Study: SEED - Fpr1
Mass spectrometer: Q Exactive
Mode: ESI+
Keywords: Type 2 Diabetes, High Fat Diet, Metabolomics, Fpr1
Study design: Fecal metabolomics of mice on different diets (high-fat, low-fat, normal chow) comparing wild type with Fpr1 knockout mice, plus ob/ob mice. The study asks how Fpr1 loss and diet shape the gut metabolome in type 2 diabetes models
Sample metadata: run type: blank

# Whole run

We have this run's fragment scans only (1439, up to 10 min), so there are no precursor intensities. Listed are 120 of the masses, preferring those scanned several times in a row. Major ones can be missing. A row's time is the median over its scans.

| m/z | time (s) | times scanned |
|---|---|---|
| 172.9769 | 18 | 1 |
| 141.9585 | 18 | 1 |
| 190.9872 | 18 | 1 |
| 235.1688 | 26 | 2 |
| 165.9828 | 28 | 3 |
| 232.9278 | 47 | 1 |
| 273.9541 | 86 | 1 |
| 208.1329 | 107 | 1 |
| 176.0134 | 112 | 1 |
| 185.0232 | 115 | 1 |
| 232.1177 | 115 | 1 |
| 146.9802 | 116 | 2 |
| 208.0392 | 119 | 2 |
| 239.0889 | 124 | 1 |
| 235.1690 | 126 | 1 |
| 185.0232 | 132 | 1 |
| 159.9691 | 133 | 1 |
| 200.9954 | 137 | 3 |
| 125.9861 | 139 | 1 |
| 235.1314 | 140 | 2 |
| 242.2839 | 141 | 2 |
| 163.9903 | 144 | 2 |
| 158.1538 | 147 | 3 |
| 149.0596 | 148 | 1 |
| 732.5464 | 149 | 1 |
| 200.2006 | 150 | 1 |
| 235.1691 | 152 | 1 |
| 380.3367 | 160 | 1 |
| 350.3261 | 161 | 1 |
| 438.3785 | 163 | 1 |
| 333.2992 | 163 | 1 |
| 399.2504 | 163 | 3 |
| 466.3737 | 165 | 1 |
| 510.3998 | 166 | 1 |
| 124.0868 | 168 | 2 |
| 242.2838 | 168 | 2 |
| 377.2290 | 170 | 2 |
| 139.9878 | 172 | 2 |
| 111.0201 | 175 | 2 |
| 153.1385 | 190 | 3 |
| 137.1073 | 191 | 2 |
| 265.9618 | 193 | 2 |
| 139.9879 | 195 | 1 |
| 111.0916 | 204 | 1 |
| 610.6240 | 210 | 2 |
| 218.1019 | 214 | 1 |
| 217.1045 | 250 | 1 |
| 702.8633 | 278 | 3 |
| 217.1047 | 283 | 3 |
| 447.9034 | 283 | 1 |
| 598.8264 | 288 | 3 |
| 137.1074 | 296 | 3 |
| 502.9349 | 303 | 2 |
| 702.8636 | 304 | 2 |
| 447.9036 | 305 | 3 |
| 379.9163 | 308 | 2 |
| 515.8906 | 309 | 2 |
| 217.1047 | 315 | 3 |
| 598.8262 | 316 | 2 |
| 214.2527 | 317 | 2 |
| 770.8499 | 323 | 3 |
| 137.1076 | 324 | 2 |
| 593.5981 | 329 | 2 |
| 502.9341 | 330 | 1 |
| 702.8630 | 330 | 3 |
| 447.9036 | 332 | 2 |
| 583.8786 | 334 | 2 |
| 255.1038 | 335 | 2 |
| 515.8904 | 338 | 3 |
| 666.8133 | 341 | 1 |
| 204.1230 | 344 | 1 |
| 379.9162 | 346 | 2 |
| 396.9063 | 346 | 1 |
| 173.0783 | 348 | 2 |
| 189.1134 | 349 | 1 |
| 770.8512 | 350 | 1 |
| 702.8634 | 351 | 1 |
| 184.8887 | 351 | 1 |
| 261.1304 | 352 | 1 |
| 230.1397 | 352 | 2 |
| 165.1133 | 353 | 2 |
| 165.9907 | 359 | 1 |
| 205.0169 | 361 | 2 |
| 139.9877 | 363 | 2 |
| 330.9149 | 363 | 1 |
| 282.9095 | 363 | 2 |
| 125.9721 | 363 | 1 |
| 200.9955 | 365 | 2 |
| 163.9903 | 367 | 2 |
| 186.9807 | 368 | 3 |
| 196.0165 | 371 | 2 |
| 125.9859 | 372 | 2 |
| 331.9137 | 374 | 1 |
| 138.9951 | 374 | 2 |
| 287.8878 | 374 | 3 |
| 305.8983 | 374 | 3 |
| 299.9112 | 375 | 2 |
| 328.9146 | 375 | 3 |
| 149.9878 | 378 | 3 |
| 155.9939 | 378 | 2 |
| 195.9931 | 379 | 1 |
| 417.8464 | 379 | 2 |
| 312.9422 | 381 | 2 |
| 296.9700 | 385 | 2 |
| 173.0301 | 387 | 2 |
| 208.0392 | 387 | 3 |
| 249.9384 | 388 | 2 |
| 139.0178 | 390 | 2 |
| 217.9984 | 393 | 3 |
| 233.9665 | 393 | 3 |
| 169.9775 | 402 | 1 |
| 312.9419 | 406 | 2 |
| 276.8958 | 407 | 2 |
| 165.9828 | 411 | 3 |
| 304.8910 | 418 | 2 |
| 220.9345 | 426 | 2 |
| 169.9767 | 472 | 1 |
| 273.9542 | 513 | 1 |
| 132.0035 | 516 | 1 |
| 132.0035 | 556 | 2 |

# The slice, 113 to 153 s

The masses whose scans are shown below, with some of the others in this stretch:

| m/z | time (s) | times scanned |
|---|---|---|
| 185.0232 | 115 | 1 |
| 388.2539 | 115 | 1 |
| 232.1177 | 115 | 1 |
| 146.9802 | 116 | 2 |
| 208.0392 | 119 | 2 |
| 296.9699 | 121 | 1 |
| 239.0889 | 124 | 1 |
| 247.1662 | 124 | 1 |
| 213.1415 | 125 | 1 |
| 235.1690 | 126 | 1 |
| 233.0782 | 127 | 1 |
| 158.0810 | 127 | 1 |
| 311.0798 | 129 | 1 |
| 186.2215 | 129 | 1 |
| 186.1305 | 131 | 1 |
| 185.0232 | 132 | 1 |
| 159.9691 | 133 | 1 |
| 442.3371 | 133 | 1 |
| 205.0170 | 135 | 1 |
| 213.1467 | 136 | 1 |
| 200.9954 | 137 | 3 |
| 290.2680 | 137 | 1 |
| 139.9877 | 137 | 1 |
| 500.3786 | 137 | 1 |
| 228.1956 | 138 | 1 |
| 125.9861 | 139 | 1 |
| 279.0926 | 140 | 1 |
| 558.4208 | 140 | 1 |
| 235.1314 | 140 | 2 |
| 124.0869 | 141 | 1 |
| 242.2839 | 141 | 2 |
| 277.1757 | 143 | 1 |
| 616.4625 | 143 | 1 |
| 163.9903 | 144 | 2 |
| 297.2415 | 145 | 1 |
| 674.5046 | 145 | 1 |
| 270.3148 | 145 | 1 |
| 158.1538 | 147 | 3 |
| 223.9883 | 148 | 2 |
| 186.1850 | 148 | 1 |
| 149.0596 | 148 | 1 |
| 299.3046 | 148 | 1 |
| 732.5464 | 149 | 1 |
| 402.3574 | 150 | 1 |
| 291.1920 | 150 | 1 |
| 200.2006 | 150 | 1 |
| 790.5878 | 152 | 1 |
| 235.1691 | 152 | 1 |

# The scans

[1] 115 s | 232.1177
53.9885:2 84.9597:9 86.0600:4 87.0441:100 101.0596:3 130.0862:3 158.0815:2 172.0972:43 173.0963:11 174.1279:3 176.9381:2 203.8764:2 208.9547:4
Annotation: Tentatively 2-[acetyl(2-acetyloxyethyl)amino]ethyl acetate, CC(=O)OCCN(CCOC(C)=O)C(C)=O (C10H17NO5, [M+H]+). Likely class: Carboxylic acids and derivatives.
Assigned peaks:
- m/z 172.0972 C8H14NO3+ (C2H4O2 lost)
- m/z 87.0441 C4H7O2+
Candidates for C10H17NO5 [M+H]+, with the chance of each:
- 2-[acetyl(2-acetyloxyethyl)amino]ethyl acetate, CC(=O)OCCN(CCOC(C)=O)C(C)=O, p=0.51
- other, p=0.49

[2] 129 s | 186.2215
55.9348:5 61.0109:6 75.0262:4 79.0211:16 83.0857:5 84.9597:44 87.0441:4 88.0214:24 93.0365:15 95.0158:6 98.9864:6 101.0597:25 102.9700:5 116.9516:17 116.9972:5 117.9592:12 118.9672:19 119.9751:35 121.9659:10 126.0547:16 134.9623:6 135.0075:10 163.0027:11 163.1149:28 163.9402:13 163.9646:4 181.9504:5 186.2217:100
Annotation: Tentative composition C12H28N+. The call may need more than this one scan. Some main peaks are unassigned, so the spectrum may be mixed.

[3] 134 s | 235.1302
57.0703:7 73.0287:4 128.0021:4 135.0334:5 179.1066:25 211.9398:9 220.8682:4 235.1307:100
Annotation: The ion is C12H20NaO3+. Another ion of the same compound would help confirm this.
Assigned peaks:
- m/z 235.1307 precursor
- m/z 179.1066 C11H15O2+
- m/z 73.0287 C3H5O2+
- m/z 57.0703 C4H9+

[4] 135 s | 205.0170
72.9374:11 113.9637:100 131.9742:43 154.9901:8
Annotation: Likely inorganic or metal-containing ion.

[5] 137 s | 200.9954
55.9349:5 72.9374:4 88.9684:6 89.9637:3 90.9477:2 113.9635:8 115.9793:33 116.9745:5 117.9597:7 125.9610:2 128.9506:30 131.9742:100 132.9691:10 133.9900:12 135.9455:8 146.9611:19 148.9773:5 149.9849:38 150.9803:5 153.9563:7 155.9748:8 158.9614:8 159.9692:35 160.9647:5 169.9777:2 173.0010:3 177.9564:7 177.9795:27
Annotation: Likely inorganic or metal-containing ion.

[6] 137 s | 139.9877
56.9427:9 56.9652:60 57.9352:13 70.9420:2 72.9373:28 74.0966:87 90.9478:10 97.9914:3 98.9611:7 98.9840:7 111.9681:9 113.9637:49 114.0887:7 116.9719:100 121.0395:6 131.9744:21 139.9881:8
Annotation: Likely inorganic or metal-containing ion.

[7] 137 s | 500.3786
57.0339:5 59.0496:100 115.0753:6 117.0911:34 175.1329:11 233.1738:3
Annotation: Likely PPG (8), CC(O)COC(C)COC(C)COC(C)COC(C)COC(C)COC(C)COC(C)CO (C24H50O9, [M+NH4]+). Likely class: Organooxygen compounds.
Assigned peaks:
- m/z 175.1329 C9H19O3+
- m/z 117.0911 C6H13O2+
- m/z 115.0753 C6H11O2+
- m/z 59.0496 C3H7O+
- m/z 57.0339 C3H5O+
Candidates for C24H50O9 [M+NH4]+, with the chance of each:
- PPG (8), CC(O)COC(C)COC(C)COC(C)COC(C)COC(C)COC(C)COC(C)CO, p=0.72
- CC(O)COC(C)COC(C)COC(C)COCC(C)OCC(C)OCC(C)OCC(C)O, p=0.06
- other, p=0.22

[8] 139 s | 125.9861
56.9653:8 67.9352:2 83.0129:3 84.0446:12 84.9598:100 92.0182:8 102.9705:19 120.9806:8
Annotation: Reads as calcium adduct ion (CaC3H4NO2+).

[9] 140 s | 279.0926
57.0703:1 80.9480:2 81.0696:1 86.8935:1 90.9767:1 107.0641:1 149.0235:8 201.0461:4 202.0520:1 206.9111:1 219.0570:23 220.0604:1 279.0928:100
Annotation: Tentative composition C18H16OP+.

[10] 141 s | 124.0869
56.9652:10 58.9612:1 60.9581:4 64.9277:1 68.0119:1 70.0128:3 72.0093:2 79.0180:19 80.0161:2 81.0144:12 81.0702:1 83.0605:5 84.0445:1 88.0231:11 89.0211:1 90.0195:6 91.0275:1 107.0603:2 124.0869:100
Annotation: Tentative composition C6H10N3+.

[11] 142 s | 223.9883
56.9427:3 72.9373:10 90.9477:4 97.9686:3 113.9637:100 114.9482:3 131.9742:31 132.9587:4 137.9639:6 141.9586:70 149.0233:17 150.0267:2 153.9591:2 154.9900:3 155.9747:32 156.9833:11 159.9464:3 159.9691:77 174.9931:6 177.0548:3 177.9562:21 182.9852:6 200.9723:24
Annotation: Likely inorganic or metal-containing ion.

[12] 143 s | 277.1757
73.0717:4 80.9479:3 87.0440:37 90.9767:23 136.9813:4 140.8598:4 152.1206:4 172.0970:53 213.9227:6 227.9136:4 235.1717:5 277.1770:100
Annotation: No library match. No confident formula.

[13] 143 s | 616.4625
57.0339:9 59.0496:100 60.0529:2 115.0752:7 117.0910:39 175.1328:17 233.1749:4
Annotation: Likely PPG (10), CC(O)COC(C)COC(C)COC(C)COC(C)COC(C)COC(C)COC(C)COC(C)COC(C)CO (C30H62O11, [M+NH4]+). Likely class: Organooxygen compounds.
Assigned peaks:
- m/z 175.1328 C9H19O3+
- m/z 117.0910 C6H13O2+
- m/z 115.0752 C6H11O2+
- m/z 59.0496 C3H7O+
- m/z 57.0339 C3H5O+
Candidates for C30H62O11 [M+NH4]+, with the chance of each:
- PPG (10), CC(O)COC(C)COC(C)COC(C)COC(C)COC(C)COC(C)COC(C)COC(C)COC(C)CO, p=0.81
- CC(O)COC(C)COC(C)COC(C)COC(C)COCC(C)OCC(C)OCC(C)OCC(C)OCC(C)O, p=0.06
- other, p=0.13

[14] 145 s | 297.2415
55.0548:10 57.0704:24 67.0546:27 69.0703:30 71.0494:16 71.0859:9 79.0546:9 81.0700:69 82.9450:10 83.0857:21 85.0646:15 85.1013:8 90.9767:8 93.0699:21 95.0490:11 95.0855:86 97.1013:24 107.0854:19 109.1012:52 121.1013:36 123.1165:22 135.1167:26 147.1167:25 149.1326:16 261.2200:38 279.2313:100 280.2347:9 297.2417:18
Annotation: A weak lead: FA 18:1;O2, C18H34O4, [M+H-H2O]+.
Assigned peaks:
- m/z 297.2417 precursor
- m/z 279.2313 C18H31O2+ (H2O lost)
- m/z 261.2200 C18H29O+ (2 H2O lost)
- m/z 149.1326 C11H17+
- m/z 147.1167 C11H15+
- m/z 135.1167 C10H15+
- m/z 123.1165 C9H15+
- m/z 121.1013 C9H13+
- m/z 109.1012 C8H13+
- m/z 107.0854 C8H11+
- m/z 97.1013 C7H13+
- m/z 95.0855 C7H11+
- m/z 95.0490 C6H7O+
- m/z 93.0699 C7H9+
- m/z 85.1013 C6H13+
- m/z 85.0646 C5H9O+
- m/z 83.0857 C6H11+
- m/z 81.0700 C6H9+
- m/z 79.0546 C6H7+
- m/z 71.0859 C5H11+
- m/z 71.0494 C4H7O+
- m/z 69.0703 C5H9+
- m/z 67.0546 C5H7+
- m/z 57.0704 C4H9+
- m/z 55.0548 C4H7+

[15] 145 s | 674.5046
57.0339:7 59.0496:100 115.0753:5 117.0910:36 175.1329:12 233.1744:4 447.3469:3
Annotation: Best structure, with high confidence: PPG (11), CC(O)COC(C)COC(C)COC(C)COC(C)COC(C)COC(C)COC(C)COC(C)COC(C)COC(C)CO (C33H68O12, [M+NH4]+). Likely class: Organooxygen compounds.
Assigned peaks:
- m/z 175.1329 C9H19O3+
- m/z 117.0910 C6H13O2+
- m/z 115.0753 C6H11O2+
- m/z 59.0496 C3H7O+
- m/z 57.0339 C3H5O+
Candidates for C33H68O12 [M+NH4]+, with the chance of each:
- PPG (11), CC(O)COC(C)COC(C)COC(C)COC(C)COC(C)COC(C)COC(C)COC(C)COC(C)COC(C)CO, p=0.94
- other, p=0.06

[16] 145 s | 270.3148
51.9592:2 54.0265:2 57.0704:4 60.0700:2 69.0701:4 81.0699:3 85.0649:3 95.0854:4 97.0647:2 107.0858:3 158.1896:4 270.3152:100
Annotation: The ion is C18H40N+.

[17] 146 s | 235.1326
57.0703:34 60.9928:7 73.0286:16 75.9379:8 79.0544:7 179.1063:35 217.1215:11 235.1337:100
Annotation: The ion is C14H19O3+.
Assigned peaks:
- m/z 235.1337 precursor
- m/z 217.1215 C14H17O2+ (H2O lost)
- m/z 179.1063 C11H15O2+ (C3H4O lost)
- m/z 79.0544 C6H7+
- m/z 73.0286 C3H5O2+
- m/z 60.9928 CHO3+
- m/z 57.0703 C4H9+

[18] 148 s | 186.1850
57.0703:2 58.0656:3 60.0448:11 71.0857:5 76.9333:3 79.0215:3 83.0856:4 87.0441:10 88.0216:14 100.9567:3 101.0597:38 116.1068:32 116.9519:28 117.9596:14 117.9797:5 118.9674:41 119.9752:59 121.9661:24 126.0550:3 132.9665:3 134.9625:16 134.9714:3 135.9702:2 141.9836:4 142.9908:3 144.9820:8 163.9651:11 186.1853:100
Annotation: C11H24NO+; most likely C11H23NO as [M+H]+. No structure assigned. Some main peaks are unassigned, so the spectrum may be mixed.

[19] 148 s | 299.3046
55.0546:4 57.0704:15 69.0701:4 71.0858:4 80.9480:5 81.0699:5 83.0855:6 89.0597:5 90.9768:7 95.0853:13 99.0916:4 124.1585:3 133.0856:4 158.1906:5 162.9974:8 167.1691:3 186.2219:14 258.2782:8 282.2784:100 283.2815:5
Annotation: C18H39N2O+; most likely C18H38N2O as [M+H]+. No structure assigned.
Assigned peaks:
- m/z 282.2784 C18H36NO+ (NH3 lost)
- m/z 258.2782 C16H36NO+ (C2H3N lost)
- m/z 186.2219 C12H28N+
- m/z 158.1906 C10H24N+
- m/z 95.0853 C7H11+
- m/z 83.0855 C6H11+
- m/z 81.0699 C6H9+
- m/z 71.0858 C5H11+
- m/z 57.0704 C4H9+

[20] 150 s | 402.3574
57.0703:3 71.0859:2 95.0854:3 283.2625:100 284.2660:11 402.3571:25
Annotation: Likely 2-hexadecanoyloxyethyl-bis(2-hydroxyethyl)-methylazanium, CCCCCCCCCCCCCCCC(=O)OCC[N+](C)(CCO)CCO or a close isomer (C23H48NO4, [M]+).
Assigned peaks:
- m/z 402.3571 precursor
- m/z 283.2625 C18H35O2+

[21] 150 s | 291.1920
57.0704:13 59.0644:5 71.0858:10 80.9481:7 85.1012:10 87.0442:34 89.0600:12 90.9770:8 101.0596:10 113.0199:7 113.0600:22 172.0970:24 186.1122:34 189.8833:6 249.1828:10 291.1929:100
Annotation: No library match. No confident formula. Neutral losses: C2H2O to 249.1828.

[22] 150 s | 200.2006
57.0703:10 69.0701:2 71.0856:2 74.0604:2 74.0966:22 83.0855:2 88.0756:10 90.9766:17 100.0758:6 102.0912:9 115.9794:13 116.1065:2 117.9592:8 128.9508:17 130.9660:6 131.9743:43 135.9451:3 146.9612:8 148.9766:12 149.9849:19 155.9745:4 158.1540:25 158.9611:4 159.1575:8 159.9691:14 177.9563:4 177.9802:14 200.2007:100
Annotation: C12H26NO+; most likely C12H25NO as [M+H]+. No structure assigned.

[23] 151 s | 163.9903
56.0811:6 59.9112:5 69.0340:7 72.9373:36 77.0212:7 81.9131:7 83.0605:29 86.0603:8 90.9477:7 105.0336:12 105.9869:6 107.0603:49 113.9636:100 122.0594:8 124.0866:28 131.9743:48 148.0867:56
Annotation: Reads as iron adduct ion (FeC5H6N3+).

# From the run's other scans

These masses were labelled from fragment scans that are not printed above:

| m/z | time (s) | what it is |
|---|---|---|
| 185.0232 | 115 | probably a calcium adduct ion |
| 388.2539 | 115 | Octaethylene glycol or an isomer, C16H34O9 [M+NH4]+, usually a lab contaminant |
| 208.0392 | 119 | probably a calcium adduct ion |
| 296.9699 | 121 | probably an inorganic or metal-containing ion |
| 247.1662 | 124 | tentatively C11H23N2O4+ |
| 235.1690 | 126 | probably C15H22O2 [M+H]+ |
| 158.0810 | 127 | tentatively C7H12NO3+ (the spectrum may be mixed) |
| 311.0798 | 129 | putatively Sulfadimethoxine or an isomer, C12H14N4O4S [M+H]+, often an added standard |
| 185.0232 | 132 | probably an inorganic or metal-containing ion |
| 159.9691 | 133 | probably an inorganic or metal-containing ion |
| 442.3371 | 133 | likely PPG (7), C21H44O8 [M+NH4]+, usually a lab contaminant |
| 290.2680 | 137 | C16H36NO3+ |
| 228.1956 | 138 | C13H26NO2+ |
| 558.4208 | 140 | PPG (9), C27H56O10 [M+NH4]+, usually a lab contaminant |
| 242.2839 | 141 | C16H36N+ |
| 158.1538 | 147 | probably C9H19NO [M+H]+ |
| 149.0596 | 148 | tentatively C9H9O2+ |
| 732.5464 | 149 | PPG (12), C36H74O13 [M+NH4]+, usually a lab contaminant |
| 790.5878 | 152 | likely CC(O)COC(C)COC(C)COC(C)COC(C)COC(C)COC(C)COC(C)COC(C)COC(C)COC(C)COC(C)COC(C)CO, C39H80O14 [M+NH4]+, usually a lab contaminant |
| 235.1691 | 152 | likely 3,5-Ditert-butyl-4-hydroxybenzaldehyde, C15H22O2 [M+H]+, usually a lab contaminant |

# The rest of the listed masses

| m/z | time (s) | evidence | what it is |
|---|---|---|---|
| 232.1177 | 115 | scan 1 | tentatively 2-[acetyl(2-acetyloxyethyl)amino]ethyl acetate, C10H17NO5 [M+H]+, usually a lab contaminant |
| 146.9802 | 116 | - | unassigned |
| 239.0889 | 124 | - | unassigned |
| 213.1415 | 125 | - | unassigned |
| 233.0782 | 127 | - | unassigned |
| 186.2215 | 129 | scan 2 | tentatively C12H28N+ (the spectrum may be mixed) |
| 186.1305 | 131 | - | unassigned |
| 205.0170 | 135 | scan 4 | probably an inorganic or metal-containing ion |
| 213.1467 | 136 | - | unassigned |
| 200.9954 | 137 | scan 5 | probably an inorganic or metal-containing ion |
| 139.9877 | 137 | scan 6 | probably an inorganic or metal-containing ion |
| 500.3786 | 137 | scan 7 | likely PPG (8), C24H50O9 [M+NH4]+, usually a lab contaminant |
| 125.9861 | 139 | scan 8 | probably a calcium adduct ion |
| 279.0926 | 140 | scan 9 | tentatively C18H16OP+ |
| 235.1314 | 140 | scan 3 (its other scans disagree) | probably C12H20NaO3+ |
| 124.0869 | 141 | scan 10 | tentatively C6H10N3+ |
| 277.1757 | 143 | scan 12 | unassigned |
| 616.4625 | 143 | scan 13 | likely PPG (10), C30H62O11 [M+NH4]+, usually a lab contaminant |
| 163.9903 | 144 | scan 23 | probably an iron adduct ion |
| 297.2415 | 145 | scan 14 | tentatively FA 18:1;O2, C18H34O4 [M+H-H2O]+ |
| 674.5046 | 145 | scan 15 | PPG (11), C33H68O12 [M+NH4]+, usually a lab contaminant |
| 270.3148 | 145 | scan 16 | probably C18H40N+ |
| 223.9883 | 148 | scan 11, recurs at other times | probably an inorganic or metal-containing ion (perhaps background, or a peak's tail) |
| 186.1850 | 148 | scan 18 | probably C11H23NO [M+H]+ (the spectrum may be mixed) |
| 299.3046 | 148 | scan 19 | probably C18H38N2O [M+H]+ |
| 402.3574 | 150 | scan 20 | likely 2-hexadecanoyloxyethyl-bis(2-hydroxyethyl)-methylazanium or an isomer, C23H48NO4 [M]+, usually a lab contaminant |
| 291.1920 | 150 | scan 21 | unassigned |
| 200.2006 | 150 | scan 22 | probably C12H25NO [M+H]+ |